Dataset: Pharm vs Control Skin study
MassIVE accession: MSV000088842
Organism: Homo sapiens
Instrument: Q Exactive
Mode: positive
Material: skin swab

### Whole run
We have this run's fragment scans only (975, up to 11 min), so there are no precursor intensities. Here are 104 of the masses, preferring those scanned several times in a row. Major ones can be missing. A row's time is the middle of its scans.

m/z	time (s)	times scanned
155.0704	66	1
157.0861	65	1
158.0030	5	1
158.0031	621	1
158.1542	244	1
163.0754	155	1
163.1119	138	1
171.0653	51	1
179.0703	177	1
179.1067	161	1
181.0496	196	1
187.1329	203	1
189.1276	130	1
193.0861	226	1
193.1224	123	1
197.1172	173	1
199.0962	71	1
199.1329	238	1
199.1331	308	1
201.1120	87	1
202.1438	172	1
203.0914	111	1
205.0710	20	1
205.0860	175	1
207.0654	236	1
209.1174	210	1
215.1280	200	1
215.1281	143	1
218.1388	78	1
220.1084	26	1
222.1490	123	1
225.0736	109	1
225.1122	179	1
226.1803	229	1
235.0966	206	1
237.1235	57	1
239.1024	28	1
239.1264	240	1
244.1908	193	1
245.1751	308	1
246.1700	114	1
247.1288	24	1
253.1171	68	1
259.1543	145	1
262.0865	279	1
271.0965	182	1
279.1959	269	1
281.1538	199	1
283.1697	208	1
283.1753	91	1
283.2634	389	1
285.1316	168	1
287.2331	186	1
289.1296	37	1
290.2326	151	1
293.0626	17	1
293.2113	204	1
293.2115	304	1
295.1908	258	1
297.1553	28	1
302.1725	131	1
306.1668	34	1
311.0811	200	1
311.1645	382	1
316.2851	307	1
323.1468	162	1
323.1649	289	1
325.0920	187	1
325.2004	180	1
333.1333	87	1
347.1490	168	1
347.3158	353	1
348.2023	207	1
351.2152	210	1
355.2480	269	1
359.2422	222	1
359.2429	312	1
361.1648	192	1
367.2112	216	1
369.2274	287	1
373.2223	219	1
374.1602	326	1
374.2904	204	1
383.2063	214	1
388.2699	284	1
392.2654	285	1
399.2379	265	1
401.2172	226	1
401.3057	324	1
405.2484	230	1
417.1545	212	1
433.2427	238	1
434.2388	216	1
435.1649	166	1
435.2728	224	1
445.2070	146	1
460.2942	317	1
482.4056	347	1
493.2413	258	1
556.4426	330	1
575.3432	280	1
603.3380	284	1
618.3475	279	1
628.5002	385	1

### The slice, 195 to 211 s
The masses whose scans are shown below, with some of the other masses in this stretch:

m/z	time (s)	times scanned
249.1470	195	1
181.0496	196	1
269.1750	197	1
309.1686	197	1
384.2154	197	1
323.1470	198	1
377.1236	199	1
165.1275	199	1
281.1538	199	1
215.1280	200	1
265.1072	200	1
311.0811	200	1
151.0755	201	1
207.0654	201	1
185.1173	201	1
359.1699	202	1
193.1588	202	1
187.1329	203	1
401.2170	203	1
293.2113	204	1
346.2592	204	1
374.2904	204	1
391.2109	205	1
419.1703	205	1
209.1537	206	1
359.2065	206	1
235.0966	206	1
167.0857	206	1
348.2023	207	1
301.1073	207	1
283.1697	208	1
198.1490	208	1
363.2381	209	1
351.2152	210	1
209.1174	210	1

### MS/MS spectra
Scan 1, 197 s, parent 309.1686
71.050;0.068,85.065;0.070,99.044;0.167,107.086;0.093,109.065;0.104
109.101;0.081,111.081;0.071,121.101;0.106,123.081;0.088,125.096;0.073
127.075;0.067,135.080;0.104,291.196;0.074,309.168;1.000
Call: By mass alone: 135.080 C9H11O+, 127.075 C7H11O2+, 125.096 C8H13O+, 121.101 C9H13+, 111.081 C7H11O+, 109.101 C8H13+, 109.065 C7H9O+, 107.086 C8H11+, 99.044 C5H7O2+, 85.065 C5H9O+, 71.050 C4H7O+.

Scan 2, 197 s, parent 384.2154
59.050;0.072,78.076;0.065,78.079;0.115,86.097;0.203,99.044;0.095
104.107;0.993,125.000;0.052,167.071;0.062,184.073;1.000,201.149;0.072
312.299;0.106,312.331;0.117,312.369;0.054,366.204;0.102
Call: Tentatively the lipid LPC 8:0 (C16H34NO7P, [M+H]+).
Assigned peaks: 366.204 C16H33NO6P+ (H2O lost); 201.149 C11H21O3+; 184.073 C5H15NO4P+; 167.071 C9H11O3+; 125.000 C2H6O4P+; 104.107 C5H14NO+; 99.044 C5H7O2+; 86.097 C5H12N+; 59.050 C3H7O+

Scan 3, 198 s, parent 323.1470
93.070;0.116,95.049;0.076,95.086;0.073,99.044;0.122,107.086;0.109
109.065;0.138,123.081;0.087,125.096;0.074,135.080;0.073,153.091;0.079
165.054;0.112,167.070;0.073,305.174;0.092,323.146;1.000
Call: Tentative composition C15H24NaO6+. This ion alone may not settle the call.
Assigned peaks: 323.146 precursor; 167.070 C9H11O3+; 165.054 C9H9O3+; 153.091 C9H13O2+; 135.080 C9H11O+; 125.096 C8H13O+; 109.065 C7H9O+; 107.086 C8H11+; 99.044 C5H7O2+; 95.086 C7H11+; 95.049 C6H7O+; 93.070 C7H9+

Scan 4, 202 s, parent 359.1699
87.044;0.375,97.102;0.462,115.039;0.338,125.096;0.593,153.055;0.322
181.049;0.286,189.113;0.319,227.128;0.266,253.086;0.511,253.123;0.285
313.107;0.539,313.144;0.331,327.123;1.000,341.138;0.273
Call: Tentative composition C17H27O8+. A better scan would help confirm this.
Assigned peaks: 227.128 C12H19O4+; 189.113 C9H17O4+; 181.049 C9H9O4+; 153.055 C8H9O3+; 125.096 C8H13O+; 115.039 C5H7O3+; 97.102 C7H13+; 87.044 C4H7O2+

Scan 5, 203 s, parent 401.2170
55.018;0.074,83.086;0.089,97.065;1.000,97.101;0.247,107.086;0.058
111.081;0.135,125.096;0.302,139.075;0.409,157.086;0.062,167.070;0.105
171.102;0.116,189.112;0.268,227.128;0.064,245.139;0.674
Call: Formula candidates: C20H33O8+ 0.86. Top candidate: [M+H]+ of C20H32O8. If C20H33O8+: fragments: 245.139 C12H21O5+, 227.128 C12H19O4+, 189.112 C9H17O4+, 171.102 C9H15O3+, 167.070 C9H11O3+, 157.086 C8H13O3+, 139.075 C8H11O2+, 125.096 C8H13O+, 111.081 C7H11O+, 107.086 C8H11+, 97.101 C7H13+, 97.065 C6H9O+, 83.086 C6H11+, 55.018 C3H3O+.

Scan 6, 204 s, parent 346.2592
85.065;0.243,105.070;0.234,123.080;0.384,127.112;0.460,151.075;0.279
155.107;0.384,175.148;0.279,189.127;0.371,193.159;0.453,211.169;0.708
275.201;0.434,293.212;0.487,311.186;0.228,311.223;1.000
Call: Ion C18H36NO5+, likely [M+NH4]+ of C18H32O5; structure open.
Assigned peaks: 293.212 C18H29O3+ (2 H2O + NH3 lost); 275.201 C18H27O2+; 211.169 C13H23O2+; 189.127 C13H17O+; 175.148 C13H19+; 155.107 C9H15O2+; 151.075 C9H11O2+; 127.112 C8H15O+; 105.070 C8H9+; 85.065 C5H9O+

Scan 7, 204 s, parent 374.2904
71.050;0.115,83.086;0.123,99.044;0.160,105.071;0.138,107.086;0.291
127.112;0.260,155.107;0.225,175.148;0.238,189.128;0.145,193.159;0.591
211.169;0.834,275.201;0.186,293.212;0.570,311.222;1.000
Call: Tentative composition C20H40NO5+. This ion alone may not settle the call.
Assigned peaks: 311.222 C18H31O4+; 293.212 C18H29O3+; 275.201 C18H27O2+; 211.169 C13H23O2+; 193.159 C13H21O+; 189.128 C13H17O+; 175.148 C13H19+; 155.107 C9H15O2+; 127.112 C8H15O+; 107.086 C8H11+; 105.071 C8H9+; 99.044 C5H7O2+; 83.086 C6H11+; 71.050 C4H7O+

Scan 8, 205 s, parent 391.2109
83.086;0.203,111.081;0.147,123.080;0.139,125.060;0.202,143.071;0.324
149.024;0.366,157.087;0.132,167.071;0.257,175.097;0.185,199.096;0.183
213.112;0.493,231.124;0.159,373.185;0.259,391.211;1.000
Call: By mass alone: 167.071 C9H11O3+, 157.087 C8H13O3+, 143.071 C7H11O3+, 125.060 C7H9O2+, 111.081 C7H11O+, 83.086 C6H11+. Formula candidates: C22H31O6+ 0.34.

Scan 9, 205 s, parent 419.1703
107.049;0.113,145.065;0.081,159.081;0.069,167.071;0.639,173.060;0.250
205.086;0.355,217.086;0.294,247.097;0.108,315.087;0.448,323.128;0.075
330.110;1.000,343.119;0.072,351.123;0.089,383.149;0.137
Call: [M+H]+ of C22H26O8; best candidate, uncertain: syringaresinol, COc1cc(C2OCC3C(c4cc(OC)c(O)c(OC)c4)OCC23)cc(OC)c1O.
Assigned peaks: 383.149 C22H23O6+ (2 H2O lost); 351.123 C21H19O5+; 343.119 C19H19O6+ (C3H8O2 lost); 330.110 C18H18O6+•; 323.128 C20H19O4+; 315.087 C17H15O6+; 247.097 C14H15O4+; 217.086 C13H13O3+; 205.086 C12H13O3+; 173.060 C11H9O2+; 167.071 C9H11O3+; 159.081 C11H11O+; 145.065 C10H9O+; 107.049 C7H7O+
Structure candidates for C22H26O8 [M+H]+, most likely first: syringaresinol, COc1cc(C2OCC3C(c4cc(OC)c(O)c(OC)c4)OCC23)cc(OC)c1O (0.57); not listed (0.43)

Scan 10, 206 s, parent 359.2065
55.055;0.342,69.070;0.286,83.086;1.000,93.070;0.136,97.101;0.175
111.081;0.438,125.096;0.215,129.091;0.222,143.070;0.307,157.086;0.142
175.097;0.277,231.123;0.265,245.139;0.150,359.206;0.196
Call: Tentative composition C18H31O7+.
Assigned peaks: 359.206 precursor; 245.139 C12H21O5+; 231.123 C11H19O5+; 175.097 C8H15O4+; 157.086 C8H13O3+; 143.070 C7H11O3+; 129.091 C7H13O2+; 125.096 C8H13O+; 111.081 C7H11O+; 97.101 C7H13+; 93.070 C7H9+; 83.086 C6H11+; 69.070 C5H9+; 55.055 C4H7+
Structure candidates for C18H30O7 [M+H]+, most likely first: 9-[(8-carboxyoctanoyl)oxy]-9-oxononanoic acid, O=C(O)CCCCCCCC(=O)OC(=O)CCCCCCCC(=O)O (0.16); not listed (0.84)

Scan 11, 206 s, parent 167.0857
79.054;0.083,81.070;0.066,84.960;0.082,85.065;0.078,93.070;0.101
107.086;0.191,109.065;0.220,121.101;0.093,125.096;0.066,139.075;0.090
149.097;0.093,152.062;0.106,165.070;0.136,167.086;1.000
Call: Tentative composition C13H11+.

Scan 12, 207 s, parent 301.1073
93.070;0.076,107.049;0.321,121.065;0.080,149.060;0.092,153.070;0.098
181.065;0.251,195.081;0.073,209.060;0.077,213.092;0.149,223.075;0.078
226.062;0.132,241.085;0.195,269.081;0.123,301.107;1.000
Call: Ion C17H17O5+, likely [M+H]+ of C17H16O5; structure open.
Assigned peaks: 301.107 precursor; 269.081 C16H13O4+ (CH4O lost); 241.085 C15H13O3+ (C2H4O2 lost); 226.062 C14H10O3+•; 223.075 C15H11O2+ (C2H6O3 lost); 213.092 C14H13O2+ (C3H4O3 lost); 209.060 C14H9O2+ (C3H8O3 lost); 195.081 C14H11O+; 181.065 C13H9O+; 153.070 C12H9+; 149.060 C9H9O2+; 121.065 C8H9O+; 107.049 C7H7O+; 93.070 C7H9+

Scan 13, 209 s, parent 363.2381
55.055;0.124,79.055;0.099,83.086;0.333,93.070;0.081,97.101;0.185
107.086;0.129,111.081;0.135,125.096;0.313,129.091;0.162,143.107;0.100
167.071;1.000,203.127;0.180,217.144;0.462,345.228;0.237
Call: Tentative composition C18H35O7+.
Assigned peaks: 345.228 C18H33O6+ (H2O lost); 217.144 C11H21O4+; 203.127 C10H19O4+; 167.071 C9H11O3+; 143.107 C8H15O2+; 129.091 C7H13O2+; 125.096 C8H13O+; 111.081 C7H11O+; 107.086 C8H11+; 97.101 C7H13+; 93.070 C7H9+; 83.086 C6H11+; 79.055 C6H7+; 55.055 C4H7+

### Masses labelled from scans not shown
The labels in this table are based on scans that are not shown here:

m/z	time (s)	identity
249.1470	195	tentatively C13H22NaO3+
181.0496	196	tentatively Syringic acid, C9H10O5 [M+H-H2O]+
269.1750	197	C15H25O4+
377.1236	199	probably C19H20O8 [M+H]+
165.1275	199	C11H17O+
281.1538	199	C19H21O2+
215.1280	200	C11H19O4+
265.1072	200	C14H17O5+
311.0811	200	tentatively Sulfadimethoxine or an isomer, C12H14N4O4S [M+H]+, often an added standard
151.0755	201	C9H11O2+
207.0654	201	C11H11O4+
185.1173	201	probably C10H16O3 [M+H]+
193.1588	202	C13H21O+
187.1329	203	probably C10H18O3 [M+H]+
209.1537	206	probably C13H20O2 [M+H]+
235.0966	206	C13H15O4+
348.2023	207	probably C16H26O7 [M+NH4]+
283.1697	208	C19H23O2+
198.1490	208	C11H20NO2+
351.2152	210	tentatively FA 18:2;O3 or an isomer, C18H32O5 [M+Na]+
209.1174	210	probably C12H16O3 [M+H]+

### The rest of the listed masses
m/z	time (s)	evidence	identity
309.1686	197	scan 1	unlabelled
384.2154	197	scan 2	tentatively LPC 8:0, C16H34NO7P [M+H]+
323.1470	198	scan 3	tentatively C15H24NaO6+
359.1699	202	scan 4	tentatively C17H27O8+
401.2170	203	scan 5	unlabelled
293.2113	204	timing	probably [M+H-2H2O]+ of the molecule that gives 346.2592 (C18H32O5)
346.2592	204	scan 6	probably C18H32O5 [M+NH4]+
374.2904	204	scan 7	tentatively C20H40NO5+
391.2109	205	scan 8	unlabelled
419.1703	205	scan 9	tentatively syringaresinol, C22H26O8 [M+H]+
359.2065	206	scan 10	tentatively C18H31O7+
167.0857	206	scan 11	tentatively C13H11+
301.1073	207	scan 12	probably C17H16O5 [M+H]+
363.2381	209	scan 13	tentatively C18H35O7+

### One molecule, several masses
- At 204 s, 2 masses probably come from one molecule, C18H32O5: 346.2592 [M+NH4]+ and 293.2113 [M+H-2H2O]+.